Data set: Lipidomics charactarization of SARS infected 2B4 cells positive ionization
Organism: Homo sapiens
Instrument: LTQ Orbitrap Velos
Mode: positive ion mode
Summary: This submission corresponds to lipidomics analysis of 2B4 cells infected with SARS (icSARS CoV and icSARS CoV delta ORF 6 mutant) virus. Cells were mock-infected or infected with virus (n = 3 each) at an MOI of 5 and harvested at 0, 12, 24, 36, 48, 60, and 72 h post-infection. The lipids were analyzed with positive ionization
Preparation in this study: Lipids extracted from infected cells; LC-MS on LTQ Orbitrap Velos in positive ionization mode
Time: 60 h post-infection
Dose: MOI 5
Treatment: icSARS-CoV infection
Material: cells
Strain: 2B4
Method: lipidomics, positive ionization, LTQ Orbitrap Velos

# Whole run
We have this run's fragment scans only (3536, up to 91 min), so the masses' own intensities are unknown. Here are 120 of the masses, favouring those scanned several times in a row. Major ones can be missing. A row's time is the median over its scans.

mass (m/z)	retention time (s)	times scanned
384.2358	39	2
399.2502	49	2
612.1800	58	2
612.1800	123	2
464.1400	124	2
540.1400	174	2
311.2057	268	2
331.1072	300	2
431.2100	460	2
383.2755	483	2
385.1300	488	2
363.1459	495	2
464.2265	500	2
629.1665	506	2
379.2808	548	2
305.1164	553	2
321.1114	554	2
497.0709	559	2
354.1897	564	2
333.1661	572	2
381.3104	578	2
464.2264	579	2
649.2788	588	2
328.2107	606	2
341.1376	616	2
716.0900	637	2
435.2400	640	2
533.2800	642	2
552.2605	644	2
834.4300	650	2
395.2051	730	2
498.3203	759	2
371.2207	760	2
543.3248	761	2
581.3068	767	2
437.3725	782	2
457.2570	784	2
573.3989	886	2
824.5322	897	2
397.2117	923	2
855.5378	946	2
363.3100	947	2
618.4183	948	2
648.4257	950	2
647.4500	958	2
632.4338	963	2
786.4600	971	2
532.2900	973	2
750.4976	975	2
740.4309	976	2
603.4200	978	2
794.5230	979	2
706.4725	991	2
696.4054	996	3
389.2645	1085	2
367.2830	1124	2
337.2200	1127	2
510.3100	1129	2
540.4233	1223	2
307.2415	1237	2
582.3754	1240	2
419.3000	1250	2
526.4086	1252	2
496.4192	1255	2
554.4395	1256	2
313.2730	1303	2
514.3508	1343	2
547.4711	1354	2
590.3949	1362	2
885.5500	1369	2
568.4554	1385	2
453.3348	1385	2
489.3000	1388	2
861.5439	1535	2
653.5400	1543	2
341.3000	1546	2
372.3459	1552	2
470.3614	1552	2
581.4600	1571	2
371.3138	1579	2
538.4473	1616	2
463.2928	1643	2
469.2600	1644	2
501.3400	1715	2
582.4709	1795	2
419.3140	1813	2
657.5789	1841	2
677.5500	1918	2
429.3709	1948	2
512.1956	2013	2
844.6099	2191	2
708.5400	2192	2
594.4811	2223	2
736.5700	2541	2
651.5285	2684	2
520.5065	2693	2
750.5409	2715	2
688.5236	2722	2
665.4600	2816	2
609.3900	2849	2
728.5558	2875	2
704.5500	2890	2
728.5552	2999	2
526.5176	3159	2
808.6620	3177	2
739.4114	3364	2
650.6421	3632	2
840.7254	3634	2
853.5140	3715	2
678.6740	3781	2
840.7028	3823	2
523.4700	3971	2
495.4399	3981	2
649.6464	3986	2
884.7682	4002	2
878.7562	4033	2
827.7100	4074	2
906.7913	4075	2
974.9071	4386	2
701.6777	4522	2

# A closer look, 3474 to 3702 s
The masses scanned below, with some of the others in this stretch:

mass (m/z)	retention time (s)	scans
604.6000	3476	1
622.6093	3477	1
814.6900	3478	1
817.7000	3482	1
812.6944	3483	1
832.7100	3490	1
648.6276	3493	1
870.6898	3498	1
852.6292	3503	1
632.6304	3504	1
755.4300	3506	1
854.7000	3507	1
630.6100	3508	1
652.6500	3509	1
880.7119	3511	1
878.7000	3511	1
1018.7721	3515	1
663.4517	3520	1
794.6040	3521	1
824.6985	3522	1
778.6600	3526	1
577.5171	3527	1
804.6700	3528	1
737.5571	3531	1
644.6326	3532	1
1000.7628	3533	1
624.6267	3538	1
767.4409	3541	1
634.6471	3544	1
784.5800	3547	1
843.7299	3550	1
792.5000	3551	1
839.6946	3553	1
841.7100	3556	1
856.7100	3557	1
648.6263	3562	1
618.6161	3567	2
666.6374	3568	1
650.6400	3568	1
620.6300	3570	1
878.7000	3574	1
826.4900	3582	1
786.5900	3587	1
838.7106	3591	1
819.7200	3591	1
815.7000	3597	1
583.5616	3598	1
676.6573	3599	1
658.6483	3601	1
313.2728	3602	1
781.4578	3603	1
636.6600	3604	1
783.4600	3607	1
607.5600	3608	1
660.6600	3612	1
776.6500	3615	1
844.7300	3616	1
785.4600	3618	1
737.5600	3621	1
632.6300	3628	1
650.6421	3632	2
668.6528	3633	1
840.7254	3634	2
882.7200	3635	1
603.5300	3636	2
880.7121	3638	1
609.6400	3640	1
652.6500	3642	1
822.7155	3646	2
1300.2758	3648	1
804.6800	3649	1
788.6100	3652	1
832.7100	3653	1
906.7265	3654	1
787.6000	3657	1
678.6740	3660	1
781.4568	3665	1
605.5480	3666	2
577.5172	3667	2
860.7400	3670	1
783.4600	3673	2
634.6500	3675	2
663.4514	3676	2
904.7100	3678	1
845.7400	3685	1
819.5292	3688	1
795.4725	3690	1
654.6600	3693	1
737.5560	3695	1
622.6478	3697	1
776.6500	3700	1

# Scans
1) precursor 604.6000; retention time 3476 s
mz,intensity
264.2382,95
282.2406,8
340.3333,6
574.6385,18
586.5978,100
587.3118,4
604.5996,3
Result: The ion is C40H78NO2+. A better scan would help confirm this. Some main peaks are unassigned, so the spectrum may be mixed.

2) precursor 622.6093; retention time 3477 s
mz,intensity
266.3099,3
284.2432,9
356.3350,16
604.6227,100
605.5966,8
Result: The ion is C40H80NO3+. A better scan would help confirm this.

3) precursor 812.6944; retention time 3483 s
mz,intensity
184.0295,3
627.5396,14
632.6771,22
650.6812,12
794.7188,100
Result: Ion formula probably C48H94NO8+. Some main peaks are unassigned, so the spectrum may be mixed.

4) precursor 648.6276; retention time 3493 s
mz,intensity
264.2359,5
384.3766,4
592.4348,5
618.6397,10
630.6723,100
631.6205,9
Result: Likely inorganic or metal-containing ion. Confidence 0.80.

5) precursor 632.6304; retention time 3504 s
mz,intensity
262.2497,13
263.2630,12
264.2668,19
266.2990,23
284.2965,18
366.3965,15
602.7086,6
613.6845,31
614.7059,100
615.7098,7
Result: Ion formula probably C42H82NO2+. A better scan would help confirm this.

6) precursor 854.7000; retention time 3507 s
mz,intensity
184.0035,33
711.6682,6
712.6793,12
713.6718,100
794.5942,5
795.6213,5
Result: Ion formula probably C50H97NO7P+. A better scan would help confirm this. Confidence 0.80.
Annotated peaks:
- 795.6213 = C47H88O7P+ loss of C3H9N

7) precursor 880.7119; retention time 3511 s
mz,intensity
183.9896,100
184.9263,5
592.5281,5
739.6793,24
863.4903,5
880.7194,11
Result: Ion formula probably C52H99NO7P+. A better scan would help confirm this. Some main peaks are unassigned, so the spectrum may be mixed.

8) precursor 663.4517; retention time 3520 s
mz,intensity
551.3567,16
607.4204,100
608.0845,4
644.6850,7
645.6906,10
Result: The ion is C42H64O4P+. A better scan would help confirm this. Some main peaks are unassigned, so the spectrum may be mixed.

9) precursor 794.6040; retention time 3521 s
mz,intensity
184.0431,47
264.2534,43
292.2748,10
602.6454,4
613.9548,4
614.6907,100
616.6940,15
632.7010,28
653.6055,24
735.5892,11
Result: The ion is C46H85NO7P+. A better scan would help confirm this. Some main peaks are unassigned, so the spectrum may be mixed.

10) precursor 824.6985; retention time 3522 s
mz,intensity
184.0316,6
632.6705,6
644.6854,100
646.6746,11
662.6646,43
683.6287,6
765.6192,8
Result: Ion formula probably C49H94NO8+. A better scan would help confirm this.

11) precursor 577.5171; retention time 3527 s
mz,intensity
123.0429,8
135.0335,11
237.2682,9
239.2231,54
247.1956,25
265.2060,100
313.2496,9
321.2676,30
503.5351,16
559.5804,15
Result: Ion formula probably C37H69O4+. A better scan would help confirm this. Some main peaks are unassigned, so the spectrum may be mixed.

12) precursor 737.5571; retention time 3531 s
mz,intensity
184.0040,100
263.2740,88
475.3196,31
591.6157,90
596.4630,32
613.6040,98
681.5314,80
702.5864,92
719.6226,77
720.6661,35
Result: Ion formula probably C42H78N2O6P+. A better scan would help confirm this.

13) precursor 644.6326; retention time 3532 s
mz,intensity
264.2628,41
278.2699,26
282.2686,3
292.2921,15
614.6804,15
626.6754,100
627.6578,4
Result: Ion formula probably C43H82NO2+. A better scan would help confirm this. Some main peaks are unassigned, so the spectrum may be mixed.

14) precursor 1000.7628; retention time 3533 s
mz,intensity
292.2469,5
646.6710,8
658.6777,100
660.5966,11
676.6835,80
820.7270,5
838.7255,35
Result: The ion is C56H106NO13+. Confidence 0.98. Class: Sphingolipids. A better scan would help confirm this.
Annotated peaks:
- 838.7255 = C54H96NO5+
- 676.6835 = C49H88+•
- 292.2469 = C15H34NO4+

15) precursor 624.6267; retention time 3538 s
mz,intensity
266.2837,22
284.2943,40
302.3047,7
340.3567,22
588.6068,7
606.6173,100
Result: Lipid Cer 40:0;O2 (C40H81NO3, [M+H]+), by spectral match. Class: ceramide.
Annotated peaks:
- 606.6173 = C40H80NO2+ loss of H2O
- 588.6068 = C40H78NO+ loss of 2 H2O
- 340.3567 = C22H46NO+
- 302.3047 = C18H40NO2+
- 284.2943 = C18H38NO+
- 266.2837 = C18H36N+

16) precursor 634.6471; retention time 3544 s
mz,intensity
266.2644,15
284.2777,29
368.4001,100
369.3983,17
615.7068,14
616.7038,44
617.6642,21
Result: The ion is C42H84NO2+. A better scan would help confirm this.

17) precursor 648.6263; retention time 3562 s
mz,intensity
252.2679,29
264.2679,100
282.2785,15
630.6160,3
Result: The fragments point to ceramide: Cer 18:1;O2/24:1, C42H81NO3, [M+H]+.
Annotated peaks:
- 282.2785 = C18H36NO+
- 264.2679 = C18H34N+
- 252.2679 = C17H34N+

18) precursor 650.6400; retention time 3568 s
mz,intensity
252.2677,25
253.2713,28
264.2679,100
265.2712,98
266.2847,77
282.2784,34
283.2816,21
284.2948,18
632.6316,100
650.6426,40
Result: Fragments are those of a ceramide. Mass fits Cer 18:1;O2/24:0, C42H83NO3, as [M+H]+. Double-bond positions are not determined.
Annotated peaks:
- 650.6426 = C42H84NO3+ precursor
- 632.6316 = C42H82NO2+ loss of H2O
- 284.2948 = C18H38NO+
- 282.2784 = C18H36NO+
- 266.2847 = C18H36N+
- 264.2679 = C18H34N+
- 252.2677 = C17H34N+

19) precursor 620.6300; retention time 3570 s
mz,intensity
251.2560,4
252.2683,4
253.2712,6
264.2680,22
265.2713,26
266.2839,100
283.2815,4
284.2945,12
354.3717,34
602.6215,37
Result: The ion is C41H82NO2+. Confidence 0.96.
Annotated peaks:
- 602.6215 = C41H80NO+ loss of H2O
- 354.3717 = C23H48NO+
- 284.2945 = C18H38NO+
- 266.2839 = C18H36N+
- 264.2680 = C18H34N+
- 252.2683 = C17H34N+

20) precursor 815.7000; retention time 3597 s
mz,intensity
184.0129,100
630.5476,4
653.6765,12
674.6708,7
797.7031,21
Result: Probably SM 42:1;O2, C47H95N2O6P, as [M+H]+. Confidence 0.78.
Annotated peaks:
- 653.6765 = C43H89O3+

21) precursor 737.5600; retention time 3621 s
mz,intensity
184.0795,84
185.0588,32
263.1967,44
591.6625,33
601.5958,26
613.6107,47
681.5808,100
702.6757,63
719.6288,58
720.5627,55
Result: Ion formula probably C42H78N2O6P+. A better scan would help confirm this.

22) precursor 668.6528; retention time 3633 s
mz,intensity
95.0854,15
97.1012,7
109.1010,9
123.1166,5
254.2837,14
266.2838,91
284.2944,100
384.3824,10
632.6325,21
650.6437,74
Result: C42H86NO4+; most likely C42H85NO4 as [M+H]+. No structure assigned. Confidence 0.98. Class: Sphingolipids.
Annotated peaks:
- 650.6437 = C42H84NO3+ loss of H2O
- 632.6325 = C42H82NO2+ loss of 2 H2O
- 384.3824 = C24H50NO2+
- 284.2944 = C18H38NO+
- 266.2838 = C18H36N+
- 254.2837 = C17H36N+
- 123.1166 = C9H15+
- 109.1010 = C8H13+
- 97.1012 = C7H13+
- 95.0854 = C7H11+

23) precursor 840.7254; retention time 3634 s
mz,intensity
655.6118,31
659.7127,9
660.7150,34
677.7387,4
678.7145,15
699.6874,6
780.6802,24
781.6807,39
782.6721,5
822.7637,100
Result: The ion is C50H98NO8+. A better scan would help confirm this. Confidence 0.97.

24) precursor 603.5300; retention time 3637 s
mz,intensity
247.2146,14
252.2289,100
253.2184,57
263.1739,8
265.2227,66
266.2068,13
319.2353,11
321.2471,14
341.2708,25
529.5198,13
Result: The ion is C39H71O4+. A better scan would help confirm this.

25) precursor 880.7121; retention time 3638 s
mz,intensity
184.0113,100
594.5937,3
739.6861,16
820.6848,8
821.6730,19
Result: Ion formula probably C52H99NO7P+. A better scan would help confirm this.

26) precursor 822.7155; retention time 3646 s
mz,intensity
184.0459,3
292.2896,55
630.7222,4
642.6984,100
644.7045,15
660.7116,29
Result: The ion is C50H96NO7+. A better scan would help confirm this.

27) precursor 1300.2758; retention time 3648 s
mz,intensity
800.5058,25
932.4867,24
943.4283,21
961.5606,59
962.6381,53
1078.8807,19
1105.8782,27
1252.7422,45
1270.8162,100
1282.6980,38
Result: Ion formula probably C84H167N2O6+. Another ion of the same compound would help confirm this. Some main peaks are unassigned, so the spectrum may be mixed.

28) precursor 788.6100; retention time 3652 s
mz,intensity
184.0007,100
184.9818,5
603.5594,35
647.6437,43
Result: Ion formula probably C44H87NO8P+. A better scan would help confirm this. Confidence 0.62.
Annotated peaks:
- 184.0007 = C3H7NO6P+

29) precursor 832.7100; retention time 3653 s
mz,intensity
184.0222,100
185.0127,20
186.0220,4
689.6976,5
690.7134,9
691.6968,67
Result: Ion formula probably C48H99NO7P+. Some main peaks are unassigned, so the spectrum may be mixed.

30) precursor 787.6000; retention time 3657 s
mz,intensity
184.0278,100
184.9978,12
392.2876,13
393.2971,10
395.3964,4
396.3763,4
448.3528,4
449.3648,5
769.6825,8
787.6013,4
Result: Ion formula probably C44H85NO8P+. The selected precursor is its M+1 isotope peak. Confidence 0.56.

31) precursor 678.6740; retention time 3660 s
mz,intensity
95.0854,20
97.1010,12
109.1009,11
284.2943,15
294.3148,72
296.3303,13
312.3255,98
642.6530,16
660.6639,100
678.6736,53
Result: A weak lead: Cer 44:1;O2, C44H87NO3, [M+H]+. Confidence 0.64.
Annotated peaks:
- 678.6736 = C44H88NO3+ precursor
- 660.6639 = C44H86NO2+ loss of H2O
- 642.6530 = C44H84NO+ loss of 2 H2O
- 312.3255 = C20H42NO+
- 296.3303 = C20H42N+
- 294.3148 = C20H40N+
- 284.2943 = C18H38NO+
- 109.1009 = C8H13+
- 97.1010 = C7H13+
- 95.0854 = C7H11+

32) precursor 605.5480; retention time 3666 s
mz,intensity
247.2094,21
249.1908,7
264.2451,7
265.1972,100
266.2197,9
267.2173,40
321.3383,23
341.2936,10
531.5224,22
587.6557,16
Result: Ion formula probably C39H73O4+. A better scan would help confirm this.

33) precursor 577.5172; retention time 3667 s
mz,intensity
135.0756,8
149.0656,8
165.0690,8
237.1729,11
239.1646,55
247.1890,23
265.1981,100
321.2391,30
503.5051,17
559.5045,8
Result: The ion is C37H69O4+. A better scan would help confirm this.

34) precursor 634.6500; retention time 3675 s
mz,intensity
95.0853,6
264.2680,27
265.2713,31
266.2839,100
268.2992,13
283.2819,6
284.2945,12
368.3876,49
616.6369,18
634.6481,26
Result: The ion is C42H84NO2+. Confidence 1.00.
Annotated peaks:
- 634.6481 = C42H84NO2+ precursor
- 616.6369 = C42H82NO+ loss of H2O
- 368.3876 = C24H50NO+
- 284.2945 = C18H38NO+
- 268.2992 = C18H38N+
- 266.2839 = C18H36N+
- 264.2680 = C18H34N+
- 95.0853 = C7H11+

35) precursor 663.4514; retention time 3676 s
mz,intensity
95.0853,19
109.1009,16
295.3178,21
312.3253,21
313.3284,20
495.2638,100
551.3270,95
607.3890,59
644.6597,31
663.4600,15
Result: Likely Tris(2,4-di-tert-butylphenyl)phosphate, CC(C)(C)c1ccc(OP(=O)(Oc2ccc(C(C)(C)C)cc2C(C)(C)C)Oc2ccc(C(C)(C)C)cc2C(C)(C)C)c(C(C)(C)C)c1 or a close isomer (C42H63O4P, [M+H]+). Confidence 0.75. Class: Organic phosphoric acids and derivatives.
Structure candidates for C42H63O4P [M+H]+, most likely first:
- 43% Tris(2,4-di-tert-butylphenyl)phosphate, CC(C)(C)c1ccc(OP(=O)(Oc2ccc(C(C)(C)C)cc2C(C)(C)C)Oc2ccc(C(C)(C)C)cc2C(C)(C)C)c(C(C)(C)C)c1
- 5% tris(2,5-ditert-butylphenyl) phosphate, CC(C)(C)c1ccc(C(C)(C)C)c(OP(=O)(Oc2cc(C(C)(C)C)ccc2C(C)(C)C)Oc2cc(C(C)(C)C)ccc2C(C)(C)C)c1
- 4% tris(2,6-ditert-butylphenyl) phosphate, CC(C)(C)c1cccc(C(C)(C)C)c1OP(=O)(Oc1c(C(C)(C)C)cccc1C(C)(C)C)Oc1c(C(C)(C)C)cccc1C(C)(C)C
- 48% other
Annotated peaks:
- 663.4600 = C42H64O4P+ precursor
- 607.3890 = C38H56O4P+ loss of C4H8
- 551.3270 = C34H48O4P+
- 495.2638 = C30H40O4P+
- 109.1009 = C8H13+
- 95.0853 = C7H11+

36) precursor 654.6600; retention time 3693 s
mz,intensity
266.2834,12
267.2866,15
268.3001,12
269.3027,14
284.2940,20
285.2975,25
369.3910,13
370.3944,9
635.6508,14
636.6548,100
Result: Ion formula probably C42H86NO3+. The selected precursor is its M+2 isotope peak.

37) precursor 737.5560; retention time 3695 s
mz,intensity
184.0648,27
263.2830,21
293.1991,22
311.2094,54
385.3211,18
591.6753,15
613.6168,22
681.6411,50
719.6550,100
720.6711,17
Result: Ion formula probably C42H78N2O6P+. A better scan would help confirm this. Some main peaks are unassigned, so the spectrum may be mixed.

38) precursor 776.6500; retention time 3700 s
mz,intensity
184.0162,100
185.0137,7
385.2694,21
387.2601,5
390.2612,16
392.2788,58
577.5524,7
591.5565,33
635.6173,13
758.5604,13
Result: A weak lead: PC O-36:0, C44H90NO7P, [M+H]+. A better scan would help confirm this. Confidence 0.67.
Annotated peaks:
- 577.5524 = C38H73O3+
- 392.2788 = C23H38NO4+
- 385.2694 = C18H42O6P+
- 184.0162 = C7H7NO3P+

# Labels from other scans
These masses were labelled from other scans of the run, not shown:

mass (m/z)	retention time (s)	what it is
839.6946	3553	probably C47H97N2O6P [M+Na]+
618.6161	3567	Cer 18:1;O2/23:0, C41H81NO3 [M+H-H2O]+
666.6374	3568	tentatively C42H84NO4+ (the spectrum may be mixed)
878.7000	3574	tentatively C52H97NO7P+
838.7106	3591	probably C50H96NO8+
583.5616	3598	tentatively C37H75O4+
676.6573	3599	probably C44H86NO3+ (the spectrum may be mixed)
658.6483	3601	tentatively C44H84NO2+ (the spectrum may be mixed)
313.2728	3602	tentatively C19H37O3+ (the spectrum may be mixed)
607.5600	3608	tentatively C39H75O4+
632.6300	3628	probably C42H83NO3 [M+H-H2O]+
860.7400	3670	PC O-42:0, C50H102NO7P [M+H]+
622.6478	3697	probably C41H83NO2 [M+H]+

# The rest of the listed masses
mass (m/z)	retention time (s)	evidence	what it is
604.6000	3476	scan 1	probably C40H78NO2+ (the spectrum may be mixed)
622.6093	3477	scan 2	probably C40H80NO3+
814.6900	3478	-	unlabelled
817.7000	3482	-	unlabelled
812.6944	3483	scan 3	tentatively C48H94NO8+ (the spectrum may be mixed)
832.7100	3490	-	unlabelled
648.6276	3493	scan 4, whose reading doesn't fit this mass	unlabelled
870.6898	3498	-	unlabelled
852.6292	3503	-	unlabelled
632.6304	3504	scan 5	tentatively C42H82NO2+
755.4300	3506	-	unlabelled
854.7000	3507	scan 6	tentatively C50H97NO7P+
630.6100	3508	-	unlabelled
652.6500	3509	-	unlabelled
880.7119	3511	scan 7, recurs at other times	tentatively C52H99NO7P+ (the spectrum may be mixed) (perhaps background, or a peak's tail)
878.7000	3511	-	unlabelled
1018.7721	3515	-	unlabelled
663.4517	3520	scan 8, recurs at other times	probably C42H64O4P+ (the spectrum may be mixed) (perhaps background, or a peak's tail)
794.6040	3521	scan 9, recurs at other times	probably C46H85NO7P+ (the spectrum may be mixed) (perhaps background, or a peak's tail)
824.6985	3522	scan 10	tentatively C49H94NO8+
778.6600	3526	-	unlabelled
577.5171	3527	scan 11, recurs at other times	tentatively C37H69O4+ (the spectrum may be mixed) (perhaps background, or a peak's tail)
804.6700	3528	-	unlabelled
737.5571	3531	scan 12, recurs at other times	tentatively C42H78N2O6P+ (perhaps background, or a peak's tail)
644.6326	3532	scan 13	tentatively C43H82NO2+ (the spectrum may be mixed)
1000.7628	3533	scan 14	probably C56H106NO13+
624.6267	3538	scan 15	putatively Cer 40:0;O2, C40H81NO3 [M+H]+
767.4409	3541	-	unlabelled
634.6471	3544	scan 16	probably C42H84NO2+
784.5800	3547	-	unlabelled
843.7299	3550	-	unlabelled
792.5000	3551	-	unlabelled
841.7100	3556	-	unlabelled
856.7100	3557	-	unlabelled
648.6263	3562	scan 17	Cer 18:1;O2/24:1, C42H81NO3 [M+H]+
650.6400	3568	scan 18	Cer 18:1;O2/24:0, C42H83NO3 [M+H]+
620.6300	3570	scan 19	C41H82NO2+
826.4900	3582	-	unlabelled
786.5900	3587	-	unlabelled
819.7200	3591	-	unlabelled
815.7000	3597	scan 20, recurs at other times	likely SM 42:1;O2, C47H95N2O6P [M+H]+ (perhaps background, or a peak's tail)
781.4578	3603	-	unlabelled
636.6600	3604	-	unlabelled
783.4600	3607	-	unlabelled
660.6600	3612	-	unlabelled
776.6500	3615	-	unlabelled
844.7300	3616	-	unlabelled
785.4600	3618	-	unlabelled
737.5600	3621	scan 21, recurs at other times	tentatively C42H78N2O6P+ (perhaps background, or a peak's tail)
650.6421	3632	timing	probably [M+H-H2O]+ of the molecule that gives 668.6528 (C42H85NO4)
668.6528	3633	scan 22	probably C42H85NO4 [M+H]+
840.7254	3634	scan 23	probably C50H98NO8+
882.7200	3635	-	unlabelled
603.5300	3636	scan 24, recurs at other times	probably C39H71O4+ (perhaps background, or a peak's tail)
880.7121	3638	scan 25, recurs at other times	tentatively C52H99NO7P+ (perhaps background, or a peak's tail)
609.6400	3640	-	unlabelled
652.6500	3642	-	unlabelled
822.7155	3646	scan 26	probably C50H96NO7+
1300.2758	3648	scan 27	tentatively C84H167N2O6+ (the spectrum may be mixed)
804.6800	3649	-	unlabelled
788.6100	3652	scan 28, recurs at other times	tentatively C44H87NO8P+ (perhaps background, or a peak's tail)
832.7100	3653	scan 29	tentatively C48H99NO7P+ (the spectrum may be mixed)
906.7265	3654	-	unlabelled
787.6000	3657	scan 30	perhaps an isotope peak of C44H85NO8P+
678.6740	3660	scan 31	tentatively Cer 44:1;O2, C44H87NO3 [M+H]+
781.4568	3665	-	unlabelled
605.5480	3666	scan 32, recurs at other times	tentatively C39H73O4+ (perhaps background, or a peak's tail)
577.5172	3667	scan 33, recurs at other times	probably C37H69O4+ (perhaps background, or a peak's tail)
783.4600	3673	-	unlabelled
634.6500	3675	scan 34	C42H84NO2+
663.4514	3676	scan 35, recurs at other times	likely Tris(2,4-di-tert-butylphenyl)phosphate or an isomer, C42H63O4P [M+H]+, usually a lab contaminant (perhaps background, or a peak's tail)
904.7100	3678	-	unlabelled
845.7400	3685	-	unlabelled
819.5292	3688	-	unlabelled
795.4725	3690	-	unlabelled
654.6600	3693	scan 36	perhaps an isotope peak of C42H86NO3+
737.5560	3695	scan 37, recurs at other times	tentatively C42H78N2O6P+ (the spectrum may be mixed) (perhaps background, or a peak's tail)
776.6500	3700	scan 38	tentatively PC O-36:0, C44H90NO7P [M+H]+

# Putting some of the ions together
- At 3633 s, 2 masses probably come from one molecule, C42H85NO4: 668.6528 [M+H]+ and 650.6421 [M+H-H2O]+.